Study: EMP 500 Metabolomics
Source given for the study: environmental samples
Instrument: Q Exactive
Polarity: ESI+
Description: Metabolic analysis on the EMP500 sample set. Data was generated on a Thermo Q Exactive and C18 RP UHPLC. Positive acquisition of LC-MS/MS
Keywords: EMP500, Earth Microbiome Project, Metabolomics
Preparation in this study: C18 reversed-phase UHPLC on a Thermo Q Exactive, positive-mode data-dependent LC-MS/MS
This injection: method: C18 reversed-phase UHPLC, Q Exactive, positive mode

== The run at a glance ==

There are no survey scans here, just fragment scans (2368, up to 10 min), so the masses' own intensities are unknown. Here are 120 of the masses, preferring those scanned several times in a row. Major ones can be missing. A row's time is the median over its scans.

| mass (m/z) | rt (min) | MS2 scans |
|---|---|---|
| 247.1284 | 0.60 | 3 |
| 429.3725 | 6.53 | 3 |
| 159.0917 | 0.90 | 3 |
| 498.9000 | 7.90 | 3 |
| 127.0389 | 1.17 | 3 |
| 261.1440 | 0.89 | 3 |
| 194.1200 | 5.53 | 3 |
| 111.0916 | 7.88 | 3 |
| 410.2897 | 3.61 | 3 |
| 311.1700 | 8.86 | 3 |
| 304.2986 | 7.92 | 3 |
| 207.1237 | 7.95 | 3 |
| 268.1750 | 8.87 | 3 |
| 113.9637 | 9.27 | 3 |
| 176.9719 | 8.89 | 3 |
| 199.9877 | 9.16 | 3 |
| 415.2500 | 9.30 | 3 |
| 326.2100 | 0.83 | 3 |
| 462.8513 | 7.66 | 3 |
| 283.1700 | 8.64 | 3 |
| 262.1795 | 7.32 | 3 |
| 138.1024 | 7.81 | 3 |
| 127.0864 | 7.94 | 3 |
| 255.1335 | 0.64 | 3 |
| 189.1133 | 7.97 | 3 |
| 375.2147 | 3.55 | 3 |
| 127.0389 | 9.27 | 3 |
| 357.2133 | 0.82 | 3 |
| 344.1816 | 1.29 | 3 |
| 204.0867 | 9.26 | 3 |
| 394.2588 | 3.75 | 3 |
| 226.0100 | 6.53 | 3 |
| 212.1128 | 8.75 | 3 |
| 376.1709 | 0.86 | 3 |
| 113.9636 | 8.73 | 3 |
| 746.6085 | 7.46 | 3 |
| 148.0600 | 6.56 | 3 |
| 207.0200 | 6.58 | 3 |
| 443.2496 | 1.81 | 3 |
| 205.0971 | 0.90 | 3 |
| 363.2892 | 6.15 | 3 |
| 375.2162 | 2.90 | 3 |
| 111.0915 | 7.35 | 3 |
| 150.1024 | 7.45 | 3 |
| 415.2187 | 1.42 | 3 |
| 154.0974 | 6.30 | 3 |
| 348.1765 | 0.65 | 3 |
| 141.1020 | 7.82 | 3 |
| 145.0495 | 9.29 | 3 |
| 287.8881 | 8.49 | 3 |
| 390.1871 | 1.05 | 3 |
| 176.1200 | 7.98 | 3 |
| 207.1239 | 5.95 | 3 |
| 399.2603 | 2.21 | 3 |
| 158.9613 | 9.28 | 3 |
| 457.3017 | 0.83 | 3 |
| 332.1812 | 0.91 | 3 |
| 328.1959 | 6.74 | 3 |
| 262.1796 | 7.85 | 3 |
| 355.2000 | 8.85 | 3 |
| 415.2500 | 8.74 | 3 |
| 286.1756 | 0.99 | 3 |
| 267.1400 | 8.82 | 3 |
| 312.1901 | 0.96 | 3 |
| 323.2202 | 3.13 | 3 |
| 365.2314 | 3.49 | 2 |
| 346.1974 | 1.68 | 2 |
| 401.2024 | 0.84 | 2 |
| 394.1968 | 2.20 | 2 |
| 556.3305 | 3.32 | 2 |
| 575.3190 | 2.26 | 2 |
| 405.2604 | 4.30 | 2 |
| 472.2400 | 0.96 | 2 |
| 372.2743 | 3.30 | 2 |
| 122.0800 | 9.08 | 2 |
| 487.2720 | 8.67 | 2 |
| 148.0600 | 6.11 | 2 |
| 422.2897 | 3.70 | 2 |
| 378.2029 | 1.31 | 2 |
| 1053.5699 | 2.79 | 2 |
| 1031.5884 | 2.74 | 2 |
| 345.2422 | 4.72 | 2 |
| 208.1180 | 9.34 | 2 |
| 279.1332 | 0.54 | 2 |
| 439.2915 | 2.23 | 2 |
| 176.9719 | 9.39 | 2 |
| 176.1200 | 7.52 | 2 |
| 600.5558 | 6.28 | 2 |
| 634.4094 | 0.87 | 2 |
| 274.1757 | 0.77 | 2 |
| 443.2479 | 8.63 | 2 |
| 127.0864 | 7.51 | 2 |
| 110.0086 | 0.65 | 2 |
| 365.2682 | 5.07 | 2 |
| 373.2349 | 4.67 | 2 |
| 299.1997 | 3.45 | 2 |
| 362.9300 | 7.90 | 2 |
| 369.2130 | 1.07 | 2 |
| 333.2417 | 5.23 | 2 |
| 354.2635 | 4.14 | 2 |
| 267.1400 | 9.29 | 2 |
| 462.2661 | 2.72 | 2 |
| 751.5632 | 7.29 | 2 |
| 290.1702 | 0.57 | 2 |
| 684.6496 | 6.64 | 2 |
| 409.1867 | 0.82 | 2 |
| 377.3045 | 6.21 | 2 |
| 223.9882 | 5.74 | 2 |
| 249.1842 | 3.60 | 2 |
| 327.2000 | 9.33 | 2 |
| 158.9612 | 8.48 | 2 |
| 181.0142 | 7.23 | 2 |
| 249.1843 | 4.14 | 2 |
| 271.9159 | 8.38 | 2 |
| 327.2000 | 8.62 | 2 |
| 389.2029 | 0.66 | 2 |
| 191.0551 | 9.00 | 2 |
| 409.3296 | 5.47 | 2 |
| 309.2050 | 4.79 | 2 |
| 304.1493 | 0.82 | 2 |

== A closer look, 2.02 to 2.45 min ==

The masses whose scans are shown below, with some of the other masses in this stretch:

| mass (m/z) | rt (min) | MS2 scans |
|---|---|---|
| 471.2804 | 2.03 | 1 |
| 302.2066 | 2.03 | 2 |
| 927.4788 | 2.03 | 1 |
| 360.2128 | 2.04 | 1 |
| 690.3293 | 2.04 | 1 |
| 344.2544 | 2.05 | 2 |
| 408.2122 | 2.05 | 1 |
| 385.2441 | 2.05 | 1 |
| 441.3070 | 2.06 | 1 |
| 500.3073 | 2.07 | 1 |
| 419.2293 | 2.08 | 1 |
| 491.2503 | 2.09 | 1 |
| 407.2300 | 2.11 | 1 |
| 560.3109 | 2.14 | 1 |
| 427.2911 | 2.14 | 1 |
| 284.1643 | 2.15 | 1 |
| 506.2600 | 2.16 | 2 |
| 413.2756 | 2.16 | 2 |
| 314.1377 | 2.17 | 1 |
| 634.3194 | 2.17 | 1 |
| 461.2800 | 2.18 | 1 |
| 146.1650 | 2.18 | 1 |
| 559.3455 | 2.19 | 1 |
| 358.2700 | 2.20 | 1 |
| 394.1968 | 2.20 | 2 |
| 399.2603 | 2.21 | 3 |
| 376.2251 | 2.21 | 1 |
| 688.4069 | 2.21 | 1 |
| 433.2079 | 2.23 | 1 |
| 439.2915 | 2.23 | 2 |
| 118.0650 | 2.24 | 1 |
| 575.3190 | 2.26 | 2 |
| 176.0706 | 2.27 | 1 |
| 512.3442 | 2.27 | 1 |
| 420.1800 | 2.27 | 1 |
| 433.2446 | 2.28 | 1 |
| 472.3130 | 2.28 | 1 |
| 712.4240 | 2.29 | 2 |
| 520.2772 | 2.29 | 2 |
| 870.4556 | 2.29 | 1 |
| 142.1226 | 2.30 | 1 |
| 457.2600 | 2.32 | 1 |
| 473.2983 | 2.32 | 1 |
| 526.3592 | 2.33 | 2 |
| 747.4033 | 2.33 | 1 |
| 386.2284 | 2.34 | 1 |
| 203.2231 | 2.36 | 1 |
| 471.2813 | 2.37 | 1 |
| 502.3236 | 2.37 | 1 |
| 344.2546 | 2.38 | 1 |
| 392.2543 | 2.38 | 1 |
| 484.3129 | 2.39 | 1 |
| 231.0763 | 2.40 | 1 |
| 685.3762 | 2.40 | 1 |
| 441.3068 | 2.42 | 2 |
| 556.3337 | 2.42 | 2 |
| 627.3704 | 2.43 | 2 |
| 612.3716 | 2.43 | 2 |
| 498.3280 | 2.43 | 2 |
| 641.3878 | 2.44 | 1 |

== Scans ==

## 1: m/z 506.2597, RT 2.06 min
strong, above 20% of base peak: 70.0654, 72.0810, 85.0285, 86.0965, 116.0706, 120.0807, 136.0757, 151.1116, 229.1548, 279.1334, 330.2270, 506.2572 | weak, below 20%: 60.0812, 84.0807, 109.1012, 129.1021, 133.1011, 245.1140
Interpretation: Tentative composition C24H36N5O7+. This ion alone may not settle the call.
Peaks:
- 60.0812 C3H10N+
- 70.0654 C4H8N+
- 72.0810 C4H10N+
- 84.0807 C5H10N+
- 85.0285 C4H5O2+
- 86.0965 C5H12N+
- 109.1012 C8H13+
- 116.0706 C5H10NO2+
- 120.0807 C8H10N+
- 129.1021 C6H13N2O+
- 133.1011 C10H13+
- 136.0757 C8H10NO+
- 151.1116 C10H15O+
- 229.1548 C11H21N2O3+
- 245.1140 C10H17N2O5+
- 279.1334 C14H19N2O4+
- 506.2572 precursor

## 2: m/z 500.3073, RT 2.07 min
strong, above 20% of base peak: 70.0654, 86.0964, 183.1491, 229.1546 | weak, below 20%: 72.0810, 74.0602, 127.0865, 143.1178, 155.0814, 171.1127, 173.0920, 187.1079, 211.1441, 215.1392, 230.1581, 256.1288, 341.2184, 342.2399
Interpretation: Likely formula C23H41N5O7 ([M+H]+, ion C23H42N5O7+).
Peaks:
- 70.0654 C4H8N+
- 72.0810 C4H10N+
- 74.0602 C3H8NO+
- 86.0964 C5H12N+
- 127.0865 C6H11N2O+
- 143.1178 C7H15N2O+
- 155.0814 C7H11N2O2+
- 171.1127 C8H15N2O2+
- 173.0920 C7H13N2O3+
- 183.1491 C10H19N2O+
- 187.1079 C8H15N2O3+
- 211.1441 C11H19N2O2+
- 215.1392 C10H19N2O3+
- 229.1546 C11H21N2O3+
- 256.1288 C11H18N3O4+
- 341.2184 C16H29N4O4+ (loss of C7H13NO3)

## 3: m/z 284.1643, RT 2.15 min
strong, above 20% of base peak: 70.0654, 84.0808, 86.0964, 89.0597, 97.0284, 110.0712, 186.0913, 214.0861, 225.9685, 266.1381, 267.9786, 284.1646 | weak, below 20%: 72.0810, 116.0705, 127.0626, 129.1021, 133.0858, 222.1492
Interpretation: Tentative composition C18H22NO2+.
Peaks:
- 70.0654 C4H8N+
- 72.0810 C4H10N+
- 84.0808 C5H10N+
- 86.0964 C5H12N+ (loss of C13H10O2)
- 97.0284 C5H5O2+ (loss of C13H17N)
- 116.0705 C5H10NO2+ (loss of C13H12)
- 186.0913 C12H12NO+ (loss of C6H10O)
- 214.0861 C13H12NO2+ (loss of C5H10)
- 284.1646 precursor

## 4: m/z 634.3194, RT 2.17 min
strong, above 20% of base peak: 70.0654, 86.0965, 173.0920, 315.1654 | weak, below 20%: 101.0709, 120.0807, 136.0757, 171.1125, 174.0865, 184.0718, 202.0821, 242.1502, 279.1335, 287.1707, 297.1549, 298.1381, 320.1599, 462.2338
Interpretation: By mass alone: 174.0865 C6H12N3O3+, 173.0920 C7H13N2O3+, 136.0757 C8H10NO+, 120.0807 C8H10N+, 101.0709 C4H9N2O+, 86.0965 C5H12N+, 70.0654 C4H8N+. Possible markers: 120.0807 (phenylalanine immonium), 70.0654 (proline immonium). No confident formula. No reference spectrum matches.

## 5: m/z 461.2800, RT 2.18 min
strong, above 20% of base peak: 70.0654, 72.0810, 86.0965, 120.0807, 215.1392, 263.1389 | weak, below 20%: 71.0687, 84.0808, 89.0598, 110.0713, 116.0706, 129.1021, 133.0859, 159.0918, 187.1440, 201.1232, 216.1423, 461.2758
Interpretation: Likely formula C21H40N4O5S ([M+H]+, ion C21H41N4O5S+).
Peaks:
- 70.0654 C4H8N+
- 72.0810 C4H10N+
- 84.0808 C5H10N+
- 86.0965 C5H12N+
- 110.0713 C5H8N3+
- 116.0706 C5H10NO2+
- 120.0807 C8H10N+
- 129.1021 C6H13N2O+
- 159.0918 C10H11N2+
- 187.1440 C9H19N2O2+
- 201.1232 C9H17N2O3+
- 215.1392 C10H19N2O3+
- 461.2758 precursor

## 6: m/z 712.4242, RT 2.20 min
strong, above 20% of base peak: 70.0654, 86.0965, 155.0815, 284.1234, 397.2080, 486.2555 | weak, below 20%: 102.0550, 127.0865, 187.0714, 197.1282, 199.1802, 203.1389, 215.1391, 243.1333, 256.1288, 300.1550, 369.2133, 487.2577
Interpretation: Likely formula C33H57N7O10 ([M+H]+, ion C33H58N7O10+).
Peaks:
- 70.0654 C4H8N+
- 86.0965 C5H12N+
- 102.0550 C4H8NO2+
- 127.0865 C6H11N2O+
- 155.0815 C7H11N2O2+
- 187.0714 C7H11N2O4+
- 197.1282 C10H17N2O2+
- 199.1802 C11H23N2O+
- 203.1389 C9H19N2O3+
- 215.1391 C10H19N2O3+
- 243.1333 C11H19N2O4+
- 256.1288 C11H18N3O4+
- 284.1234 C12H18N3O5+
- 300.1550 C13H22N3O5+
- 486.2555 C21H36N5O8+

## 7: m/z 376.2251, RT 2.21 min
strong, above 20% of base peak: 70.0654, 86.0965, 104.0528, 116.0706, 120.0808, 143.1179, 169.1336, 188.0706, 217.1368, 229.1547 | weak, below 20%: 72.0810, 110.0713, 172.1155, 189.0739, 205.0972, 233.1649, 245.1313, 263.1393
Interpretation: Likely formula C20H29N3O4 ([M+H]+, ion C20H30N3O4+).
Peaks:
- 70.0654 C4H8N+
- 72.0810 C4H10N+
- 86.0965 C5H12N+
- 110.0713 C5H8N3+
- 116.0706 C5H10NO2+
- 120.0808 C8H10N+
- 143.1179 C7H15N2O+
- 169.1336 C9H17N2O+
- 188.0706 C11H10NO2+ (loss of C9H20N2O2)
- 205.0972 C11H13N2O2+ (loss of C9H17NO2)
- 229.1547 C11H21N2O3+ (loss of C9H9NO)
- 233.1649 C14H21N2O+ (loss of C6H9NO3)
- 245.1313 C19H17+
- 263.1393 C14H19N2O3+ (loss of C6H11NO)

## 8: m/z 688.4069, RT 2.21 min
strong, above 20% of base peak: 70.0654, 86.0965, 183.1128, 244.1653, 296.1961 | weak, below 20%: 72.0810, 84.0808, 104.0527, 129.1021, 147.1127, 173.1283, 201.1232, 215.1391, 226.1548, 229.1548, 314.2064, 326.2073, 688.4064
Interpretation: Tentative composition C31H58N7O8S+.
Peaks:
- 70.0654 C4H8N+
- 72.0810 C4H10N+
- 84.0808 C5H10N+
- 86.0965 C5H12N+
- 104.0527 C4H10NS+
- 129.1021 C6H13N2O+
- 147.1127 C6H15N2O2+
- 173.1283 C8H17N2O2+
- 183.1128 C9H15N2O2+
- 201.1232 C9H17N2O3+
- 215.1391 C10H19N2O3+
- 226.1548 C11H20N3O2+
- 229.1548 C11H21N2O3+
- 244.1653 C11H22N3O3+
- 296.1961 C15H26N3O3+
- 314.2064 C15H28N3O4+
- 688.4064 precursor
Possible structures for C31H57N7O8S [M+H]+ (probability):
- CCC(C)C(NC(=O)C(NC(=O)C(N)C(C)C)C(C)O)C(=O)NC(CCSC)C(=O)N1CCCC1C(=O)NC(CCCCN)C(=O)O, p=21%
- none of these, p=79%

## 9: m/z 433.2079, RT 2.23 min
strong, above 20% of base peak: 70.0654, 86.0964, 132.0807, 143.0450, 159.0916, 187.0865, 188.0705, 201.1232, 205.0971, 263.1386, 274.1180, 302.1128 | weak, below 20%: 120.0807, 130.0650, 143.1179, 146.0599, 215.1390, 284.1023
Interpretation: [M+H]+ of C21H28N4O6; a weak lead is CCC(C)C(N)C(=O)NC(CC(=O)O)C(=O)NC(Cc1c[nH]c2ccccc12)C(=O)O or something close to it. Likely class: Polypeptides.
Peaks:
- 70.0654 C4H8N+
- 86.0964 C5H12N+
- 120.0807 C8H10N+
- 130.0650 C9H8N+
- 132.0807 C9H10N+
- 143.0450 C5H7N2O3+
- 143.1179 C7H15N2O+
- 146.0599 C9H8NO+
- 159.0916 C10H11N2+
- 187.0865 C11H11N2O+
- 188.0705 C11H10NO2+
- 201.1232 C9H17N2O3+
- 205.0971 C11H13N2O2+
- 215.1390 C10H19N2O3+
- 263.1386 C14H19N2O3+ (loss of C7H10N2O3)
- 274.1180 C14H16N3O3+ (loss of C7H13NO3)
- 284.1023 C15H14N3O3+ (loss of C6H15NO3)
- 302.1128 C15H16N3O4+ (loss of C6H13NO2)

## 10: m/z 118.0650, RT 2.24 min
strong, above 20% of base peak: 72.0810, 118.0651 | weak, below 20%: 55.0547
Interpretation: Composition C8H8N+; not identified further. Much of the strong signal is not assigned to this ion.

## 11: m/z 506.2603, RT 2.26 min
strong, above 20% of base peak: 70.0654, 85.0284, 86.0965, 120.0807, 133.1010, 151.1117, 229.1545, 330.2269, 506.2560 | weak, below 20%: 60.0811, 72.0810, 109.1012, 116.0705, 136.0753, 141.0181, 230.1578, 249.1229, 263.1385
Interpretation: By mass alone: 151.1117 C10H15O+, 133.1010 C10H13+, 120.0807 C8H10N+, 116.0705 C5H10NO2+, 109.1012 C8H13+, 86.0965 C5H12N+, 85.0284 C4H5O2+, 72.0810 C4H10N+, 70.0654 C4H8N+, 60.0811 C3H10N+. Possible markers: 120.0807 (phenylalanine immonium), 86.0965 (leucine or isoleucine immonium), 85.0284 (the acylcarnitine marker). No confident formula. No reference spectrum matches.

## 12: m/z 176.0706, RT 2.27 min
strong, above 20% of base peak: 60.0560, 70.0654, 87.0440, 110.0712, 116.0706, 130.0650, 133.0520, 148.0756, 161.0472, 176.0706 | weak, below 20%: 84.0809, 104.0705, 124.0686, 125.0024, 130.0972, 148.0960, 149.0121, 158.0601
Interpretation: Composition C10H10NO2+; not identified further.

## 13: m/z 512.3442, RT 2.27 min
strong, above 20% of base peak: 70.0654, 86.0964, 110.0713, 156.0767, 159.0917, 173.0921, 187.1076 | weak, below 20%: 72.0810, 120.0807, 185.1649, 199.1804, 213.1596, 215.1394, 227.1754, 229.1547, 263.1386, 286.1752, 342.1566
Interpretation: Likely formula C25H45N5O6 ([M+H]+, ion C25H46N5O6+). Likely class: Polypeptides.
Peaks:
- 70.0654 C4H8N+
- 72.0810 C4H10N+
- 86.0964 C5H12N+
- 110.0713 C5H8N3+
- 120.0807 C8H10N+
- 156.0767 C6H10N3O2+
- 159.0917 C10H11N2+
- 173.0921 C7H13N2O3+
- 185.1649 C10H21N2O+
- 187.1076 C8H15N2O3+
- 199.1804 C11H23N2O+
- 213.1596 C11H21N2O2+
- 215.1394 C10H19N2O3+
- 227.1754 C12H23N2O2+
- 229.1547 C11H21N2O3+
- 263.1386 C14H19N2O3+
- 286.1752 C13H24N3O4+

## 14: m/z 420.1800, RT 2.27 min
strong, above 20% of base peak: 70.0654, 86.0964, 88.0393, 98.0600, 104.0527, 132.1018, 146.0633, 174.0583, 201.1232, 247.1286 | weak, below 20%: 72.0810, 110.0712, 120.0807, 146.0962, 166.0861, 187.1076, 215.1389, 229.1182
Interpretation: Tentative composition C17H30N3O7S+. Likely class: Carboxylic acids and derivatives.
Peaks:
- 70.0654 C4H8N+
- 72.0810 C4H10N+
- 86.0964 C5H12N+
- 88.0393 C3H6NO2+
- 98.0600 C5H8NO+
- 104.0527 C4H10NS+
- 110.0712 C5H8N3+
- 120.0807 C8H10N+
- 132.1018 C6H14NO2+
- 146.0633 C6H12NOS+
- 146.0962 C10H12N+
- 166.0861 C9H12NO2+
- 174.0583 C7H12NO2S+
- 187.1076 C8H15N2O3+
- 201.1232 C9H17N2O3+
- 215.1389 C10H19N2O3+
- 229.1182 C10H17N2O4+ (loss of C7H13NO3S)
- 247.1286 C10H19N2O5+ (loss of C7H11NO2S)

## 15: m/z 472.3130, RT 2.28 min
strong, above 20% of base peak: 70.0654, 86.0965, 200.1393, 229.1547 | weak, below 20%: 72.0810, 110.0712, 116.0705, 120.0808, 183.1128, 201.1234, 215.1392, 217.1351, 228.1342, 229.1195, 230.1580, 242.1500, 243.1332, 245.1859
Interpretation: Likely formula C22H41N5O6 ([M+H]+, ion C22H42N5O6+). Likely class: Carboxylic acids and derivatives. A better scan would help confirm this.
Peaks:
- 70.0654 C4H8N+
- 72.0810 C4H10N+
- 86.0965 C5H12N+
- 110.0712 C5H8N3+
- 116.0705 C5H10NO2+
- 120.0808 C8H10N+
- 183.1128 C9H15N2O2+
- 200.1393 C9H18N3O2+
- 201.1234 C9H17N2O3+
- 215.1392 C10H19N2O3+
- 228.1342 C10H18N3O3+
- 229.1547 C11H21N2O3+
- 242.1500 C11H20N3O3+
- 243.1332 C11H19N2O4+
- 245.1859 C12H25N2O3+

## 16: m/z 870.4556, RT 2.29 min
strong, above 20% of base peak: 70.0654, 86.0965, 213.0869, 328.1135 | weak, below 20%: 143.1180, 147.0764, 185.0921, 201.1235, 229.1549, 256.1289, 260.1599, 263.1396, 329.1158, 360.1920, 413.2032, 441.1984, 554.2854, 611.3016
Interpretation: [M+H]+ of C38H63N9O14; a weak lead is CCC(C)C(NC(=O)C1CCCN1C(=O)C(NC(=O)C(CC(=O)O)NC(=O)C(N)CO)C(C)O)C(=O)NC(CC(C)C)C(=O)N1CCCC1C(=O)NC(CCC(N)=O)C(=O)O or something close to it.
Peaks:
- 70.0654 C4H8N+
- 86.0965 C5H12N+
- 143.1180 C7H15N2O+
- 147.0764 C5H11N2O3+
- 185.0921 C8H13N2O3+
- 201.1235 C9H17N2O3+
- 213.0869 C9H13N2O4+
- 229.1549 C11H21N2O3+
- 256.1289 C11H18N3O4+
- 260.1599 C11H22N3O4+
- 263.1396 C14H19N2O3+

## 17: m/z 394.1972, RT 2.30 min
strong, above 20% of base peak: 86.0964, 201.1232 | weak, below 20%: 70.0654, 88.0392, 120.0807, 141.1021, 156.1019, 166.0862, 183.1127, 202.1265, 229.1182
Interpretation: [M+H]+ of C19H27N3O6; a weak lead is Asp-Ile-Phe, CCC(C)C(NC(=O)C(N)CC(=O)O)C(=O)NC(Cc1ccccc1)C(=O)O or something close to it. Likely class: Polypeptides.
Peaks:
- 70.0654 C4H8N+
- 86.0964 C5H12N+
- 88.0392 C3H6NO2+
- 120.0807 C8H10N+
- 141.1021 C7H13N2O+
- 156.1019 C8H14NO2+
- 166.0862 C9H12NO2+
- 183.1127 C9H15N2O2+
- 201.1232 C9H17N2O3+ (loss of C10H11NO3)
- 229.1182 C10H17N2O4+ (loss of C9H11NO2)

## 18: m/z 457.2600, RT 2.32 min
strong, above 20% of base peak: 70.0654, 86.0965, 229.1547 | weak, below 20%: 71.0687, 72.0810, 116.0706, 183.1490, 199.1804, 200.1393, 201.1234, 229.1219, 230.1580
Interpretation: By mass alone: 116.0706 C5H10NO2+, 86.0965 C5H12N+, 72.0810 C4H10N+, 70.0654 C4H8N+. Possible markers: 86.0965 (leucine or isoleucine immonium), 70.0654 (proline immonium). No confident formula. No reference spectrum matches.

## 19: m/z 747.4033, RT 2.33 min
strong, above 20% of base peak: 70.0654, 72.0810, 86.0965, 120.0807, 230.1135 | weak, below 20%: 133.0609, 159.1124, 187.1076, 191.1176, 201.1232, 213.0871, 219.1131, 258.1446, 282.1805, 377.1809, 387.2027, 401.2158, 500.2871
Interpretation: By mass alone: 120.0807 C8H10N+, 86.0965 C5H12N+, 72.0810 C4H10N+, 70.0654 C4H8N+. Possible markers: 120.0807 (phenylalanine immonium), 86.0965 (leucine or isoleucine immonium), 70.0654 (proline immonium). No confident formula. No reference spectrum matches.

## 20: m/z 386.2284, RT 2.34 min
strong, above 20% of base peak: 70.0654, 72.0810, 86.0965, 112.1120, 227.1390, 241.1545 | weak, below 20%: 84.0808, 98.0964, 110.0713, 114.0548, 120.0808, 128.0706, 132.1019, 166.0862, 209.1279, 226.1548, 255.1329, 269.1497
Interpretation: Likely formula C18H31N3O6 ([M+H]+, ion C18H32N3O6+).
Peaks:
- 70.0654 C4H8N+
- 72.0810 C4H10N+
- 84.0808 C5H10N+
- 86.0965 C5H12N+
- 98.0964 C6H12N+
- 110.0713 C5H8N3+
- 112.1120 C7H14N+
- 114.0548 C5H8NO2+
- 120.0808 C8H10N+
- 128.0706 C6H10NO2+
- 132.1019 C6H14NO2+
- 166.0862 C9H12NO2+
- 209.1279 C11H17N2O2+ (loss of C7H15NO4)
- 226.1548 C11H20N3O2+ (loss of C7H12O4)
- 227.1390 C11H19N2O3+ (loss of C7H13NO3)
- 241.1545 C12H21N2O3+ (loss of C6H11NO3)
- 255.1329 C12H19N2O4+ (loss of C6H13NO2)
- 269.1497 C13H21N2O4+ (loss of C5H11NO2)

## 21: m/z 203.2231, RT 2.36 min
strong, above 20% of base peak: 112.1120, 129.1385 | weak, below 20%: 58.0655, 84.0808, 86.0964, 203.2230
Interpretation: Likely formula C10H26N4 ([M+H]+, ion C10H27N4+). Likely class: Organonitrogen compounds.
Peaks:
- 58.0655 C3H8N+ (loss of C7H19N3)
- 84.0808 C5H10N+
- 86.0964 C5H12N+ (loss of C5H15N3)
- 129.1385 C7H17N2+ (loss of C3H10N2)
- 203.2230 precursor

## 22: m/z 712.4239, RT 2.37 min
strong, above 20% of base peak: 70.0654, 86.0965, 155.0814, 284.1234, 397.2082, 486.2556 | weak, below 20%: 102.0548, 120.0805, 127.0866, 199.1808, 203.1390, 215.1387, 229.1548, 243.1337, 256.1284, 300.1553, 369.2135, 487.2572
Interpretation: Likely formula C33H57N7O10 ([M+H]+, ion C33H58N7O10+).
Peaks:
- 70.0654 C4H8N+
- 86.0965 C5H12N+
- 102.0548 C4H8NO2+
- 120.0805 C8H10N+
- 127.0866 C6H11N2O+
- 155.0814 C7H11N2O2+
- 199.1808 C11H23N2O+
- 203.1390 C9H19N2O3+
- 215.1387 C10H19N2O3+
- 229.1548 C11H21N2O3+
- 243.1337 C11H19N2O4+
- 256.1284 C11H18N3O4+
- 284.1234 C12H18N3O5+
- 486.2556 C21H36N5O8+

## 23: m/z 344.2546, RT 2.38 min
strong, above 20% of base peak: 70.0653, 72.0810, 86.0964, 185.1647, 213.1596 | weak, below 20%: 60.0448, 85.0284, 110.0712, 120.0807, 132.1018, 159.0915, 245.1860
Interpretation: Likely formula C17H33N3O4 ([M+H]+, ion C17H34N3O4+). Likely class: Polypeptides.
Peaks:
- 60.0448 C2H6NO+
- 70.0653 C4H8N+
- 72.0810 C4H10N+
- 85.0284 C4H5O2+
- 86.0964 C5H12N+
- 110.0712 C5H8N3+
- 120.0807 C8H10N+
- 132.1018 C6H14NO2+
- 159.0915 C10H11N2+
- 185.1647 C10H21N2O+ (loss of C7H13NO3)
- 213.1596 C11H21N2O2+ (loss of C6H13NO2)
- 245.1860 C12H25N2O3+ (loss of C5H9NO)
Possible structures for C17H33N3O4 [M+H]+ (probability):
- Val-Ile-Ile, CCC(C)C(NC(=O)C(NC(=O)C(N)C(C)C)C(C)CC)C(=O)O, p=6%
- Val-Ile-Leu, CCC(C)C(NC(=O)C(N)C(C)C)C(=O)NC(CC(C)C)C(=O)O, p=4%
- Val-Leu-Ile, CCC(C)C(NC(=O)C(CC(C)C)NC(=O)C(N)C(C)C)C(=O)O, p=3%
- none of these, p=87%

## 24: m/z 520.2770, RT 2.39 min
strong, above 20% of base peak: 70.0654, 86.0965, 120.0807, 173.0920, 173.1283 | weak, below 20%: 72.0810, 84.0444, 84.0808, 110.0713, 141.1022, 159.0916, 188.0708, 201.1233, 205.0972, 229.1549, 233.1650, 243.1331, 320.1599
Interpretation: Likely formula C25H37N5O7 ([M+H]+, ion C25H38N5O7+). Likely class: Polypeptides.
Peaks:
- 70.0654 C4H8N+
- 72.0810 C4H10N+
- 84.0444 C4H6NO+
- 84.0808 C5H10N+
- 86.0965 C5H12N+
- 110.0713 C5H8N3+
- 120.0807 C8H10N+
- 141.1022 C7H13N2O+
- 159.0916 C10H11N2+
- 173.0920 C7H13N2O3+
- 173.1283 C8H17N2O2+
- 188.0708 C11H10NO2+
- 201.1233 C9H17N2O3+
- 205.0972 C11H13N2O2+
- 229.1549 C11H21N2O3+
- 233.1650 C14H21N2O+
- 243.1331 C11H19N2O4+
- 320.1599 C16H22N3O4+

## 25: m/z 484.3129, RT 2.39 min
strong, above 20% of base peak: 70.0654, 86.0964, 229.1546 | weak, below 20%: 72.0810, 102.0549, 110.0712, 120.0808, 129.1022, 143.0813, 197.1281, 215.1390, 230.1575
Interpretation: Composition C23H42N5O6+; not identified further. Likely class: Polypeptides.
Peaks:
- 70.0654 C4H8N+
- 72.0810 C4H10N+
- 86.0964 C5H12N+
- 102.0549 C4H8NO2+
- 110.0712 C5H8N3+
- 120.0808 C8H10N+
- 129.1022 C6H13N2O+
- 143.0813 C6H11N2O2+
- 197.1281 C10H17N2O2+
- 215.1390 C10H19N2O3+
- 229.1546 C11H21N2O3+

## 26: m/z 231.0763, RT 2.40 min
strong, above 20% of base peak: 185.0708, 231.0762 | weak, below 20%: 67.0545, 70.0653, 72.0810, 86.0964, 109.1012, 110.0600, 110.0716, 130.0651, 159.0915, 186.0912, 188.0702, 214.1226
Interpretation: Composition C12H11N2O3+; not identified further.
Peaks:
- 67.0545 C5H7+ (loss of C7H4N2O3)
- 110.0600 C6H8NO+ (loss of C6H3NO2)
- 130.0651 C9H8N+ (loss of C3H3NO3)
- 159.0915 C10H11N2+ (loss of C2O3)
- 185.0708 C11H9N2O+ (loss of CH2O2)
- 188.0702 C11H10NO2+ (loss of HNCO)
- 231.0762 precursor

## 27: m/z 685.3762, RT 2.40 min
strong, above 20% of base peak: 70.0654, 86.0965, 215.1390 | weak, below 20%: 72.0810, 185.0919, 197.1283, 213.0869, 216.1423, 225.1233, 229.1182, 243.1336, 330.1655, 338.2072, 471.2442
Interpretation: [M+H]+ of C31H52N6O11; a weak lead is CCC(C)C(NC(=O)C(N)CCC(=O)O)C(=O)NC(CC(=O)O)C(=O)NC(CC(C)C)C(=O)N1CCCC1C(=O)NC(C(=O)O)C(C)C or something close to it.
Peaks:
- 70.0654 C4H8N+
- 72.0810 C4H10N+
- 86.0965 C5H12N+
- 185.0919 C8H13N2O3+
- 197.1283 C10H17N2O2+
- 213.0869 C9H13N2O4+
- 215.1390 C10H19N2O3+
- 225.1233 C11H17N2O3+
- 229.1182 C10H17N2O4+
- 243.1336 C11H19N2O4+
- 330.1655 C14H24N3O6+
- 338.2072 C17H28N3O4+
- 471.2442 C21H35N4O8+

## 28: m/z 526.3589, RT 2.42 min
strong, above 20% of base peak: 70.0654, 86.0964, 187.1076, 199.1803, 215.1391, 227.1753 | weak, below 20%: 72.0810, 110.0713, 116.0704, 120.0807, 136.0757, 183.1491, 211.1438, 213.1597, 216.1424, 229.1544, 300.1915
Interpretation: Likely formula C26H47N5O6 ([M+H]+, ion C26H48N5O6+). Likely class: Polypeptides.
Peaks:
- 70.0654 C4H8N+
- 72.0810 C4H10N+
- 86.0964 C5H12N+
- 110.0713 C5H8N3+
- 116.0704 C5H10NO2+
- 120.0807 C8H10N+
- 136.0757 C8H10NO+
- 183.1491 C10H19N2O+
- 187.1076 C8H15N2O3+
- 199.1803 C11H23N2O+
- 211.1438 C11H19N2O2+
- 213.1597 C11H21N2O2+
- 215.1391 C10H19N2O3+
- 227.1753 C12H23N2O2+
- 229.1544 C11H21N2O3+
- 300.1915 C14H26N3O4+

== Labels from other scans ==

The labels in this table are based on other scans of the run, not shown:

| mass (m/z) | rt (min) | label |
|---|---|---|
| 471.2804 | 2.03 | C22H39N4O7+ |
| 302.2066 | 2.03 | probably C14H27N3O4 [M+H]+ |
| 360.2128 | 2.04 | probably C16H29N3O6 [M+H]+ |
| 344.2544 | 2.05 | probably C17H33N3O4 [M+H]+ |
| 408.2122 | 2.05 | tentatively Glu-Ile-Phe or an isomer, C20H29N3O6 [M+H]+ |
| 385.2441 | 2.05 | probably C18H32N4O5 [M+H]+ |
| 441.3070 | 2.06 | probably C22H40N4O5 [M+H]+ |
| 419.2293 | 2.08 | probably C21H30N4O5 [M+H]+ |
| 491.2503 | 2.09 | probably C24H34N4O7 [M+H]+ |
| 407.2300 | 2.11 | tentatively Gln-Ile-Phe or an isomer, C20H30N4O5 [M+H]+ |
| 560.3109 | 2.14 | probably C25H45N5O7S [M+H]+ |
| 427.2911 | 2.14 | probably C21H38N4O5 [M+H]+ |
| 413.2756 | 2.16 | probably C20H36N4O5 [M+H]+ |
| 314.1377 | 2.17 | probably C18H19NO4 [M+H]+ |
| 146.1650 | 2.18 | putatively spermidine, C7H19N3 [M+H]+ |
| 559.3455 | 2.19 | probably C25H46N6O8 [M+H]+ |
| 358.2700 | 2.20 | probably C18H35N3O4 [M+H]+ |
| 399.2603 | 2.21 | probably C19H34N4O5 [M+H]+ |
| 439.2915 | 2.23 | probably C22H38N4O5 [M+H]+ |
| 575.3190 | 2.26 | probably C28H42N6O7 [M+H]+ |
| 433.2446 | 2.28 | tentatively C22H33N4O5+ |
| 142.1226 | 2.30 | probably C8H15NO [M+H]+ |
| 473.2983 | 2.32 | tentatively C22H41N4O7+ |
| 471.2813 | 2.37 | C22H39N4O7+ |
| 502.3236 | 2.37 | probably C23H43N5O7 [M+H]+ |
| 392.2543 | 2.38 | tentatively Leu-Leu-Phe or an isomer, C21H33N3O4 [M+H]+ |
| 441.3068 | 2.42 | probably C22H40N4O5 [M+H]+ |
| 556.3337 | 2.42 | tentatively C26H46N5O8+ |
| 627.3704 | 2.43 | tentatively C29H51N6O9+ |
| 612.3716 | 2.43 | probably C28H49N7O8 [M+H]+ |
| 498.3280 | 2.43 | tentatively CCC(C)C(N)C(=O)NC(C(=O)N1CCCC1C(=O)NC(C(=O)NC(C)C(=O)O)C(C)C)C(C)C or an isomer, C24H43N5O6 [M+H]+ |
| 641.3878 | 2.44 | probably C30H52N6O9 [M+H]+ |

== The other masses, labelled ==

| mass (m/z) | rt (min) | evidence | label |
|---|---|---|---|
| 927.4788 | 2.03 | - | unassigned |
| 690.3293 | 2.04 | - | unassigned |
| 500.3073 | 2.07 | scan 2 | probably C23H41N5O7 [M+H]+ |
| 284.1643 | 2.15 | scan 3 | tentatively C18H22NO2+ |
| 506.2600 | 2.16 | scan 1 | tentatively C24H36N5O7+ |
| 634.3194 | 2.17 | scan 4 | unassigned |
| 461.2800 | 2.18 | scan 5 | probably C21H40N4O5S [M+H]+ |
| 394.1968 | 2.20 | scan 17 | tentatively Asp-Ile-Phe or an isomer, C19H27N3O6 [M+H]+ |
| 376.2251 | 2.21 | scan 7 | probably C20H29N3O4 [M+H]+ |
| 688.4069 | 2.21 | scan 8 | tentatively C31H58N7O8S+ |
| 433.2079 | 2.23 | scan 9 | tentatively CCC(C)C(N)C(=O)NC(CC(=O)O)C(=O)NC(Cc1c[nH]c2ccccc12)C(=O)O or an isomer, C21H28N4O6 [M+H]+ |
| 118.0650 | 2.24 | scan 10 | probably C8H8N+ (the spectrum may be mixed) |
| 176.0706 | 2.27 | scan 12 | probably C10H10NO2+ |
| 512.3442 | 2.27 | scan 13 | probably C25H45N5O6 [M+H]+ |
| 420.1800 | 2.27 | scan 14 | tentatively C17H30N3O7S+ |
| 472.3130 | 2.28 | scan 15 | probably C22H41N5O6 [M+H]+ |
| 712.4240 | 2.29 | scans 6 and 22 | probably C33H57N7O10 [M+H]+ |
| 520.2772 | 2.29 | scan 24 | probably C25H37N5O7 [M+H]+ |
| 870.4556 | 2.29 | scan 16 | tentatively CCC(C)C(NC(=O)C1CCCN1C(=O)C(NC(=O)C(CC(=O)O)NC(=O)C(N)CO)C(C)O)C(=O)NC(CC(C)C)C(=O)N1CCCC1C(=O)NC(CCC(N)=O)C(=O)O or an isomer, C38H63N9O14 [M+H]+ |
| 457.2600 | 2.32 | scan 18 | unassigned |
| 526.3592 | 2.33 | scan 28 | probably C26H47N5O6 [M+H]+ |
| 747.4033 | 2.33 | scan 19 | unassigned |
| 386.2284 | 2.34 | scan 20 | probably C18H31N3O6 [M+H]+ |
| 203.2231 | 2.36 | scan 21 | probably C10H26N4 [M+H]+ |
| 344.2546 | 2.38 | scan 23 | probably C17H33N3O4 [M+H]+ |
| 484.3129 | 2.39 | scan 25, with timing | probably [M+H-H2O]+ of the molecule that gives 502.3236 (C23H43N5O7) |
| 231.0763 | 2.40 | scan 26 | C12H11N2O3+ |
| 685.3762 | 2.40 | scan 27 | tentatively CCC(C)C(NC(=O)C(N)CCC(=O)O)C(=O)NC(CC(=O)O)C(=O)NC(CC(C)C)C(=O)N1CCCC1C(=O)NC(C(=O)O)C(C)C or an isomer, C31H52N6O11 [M+H]+ |

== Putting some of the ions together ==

- At 2.37 min, 2 masses probably come from one molecule, C23H43N5O7: 502.3236 [M+H]+ and 484.3129 [M+H-H2O]+.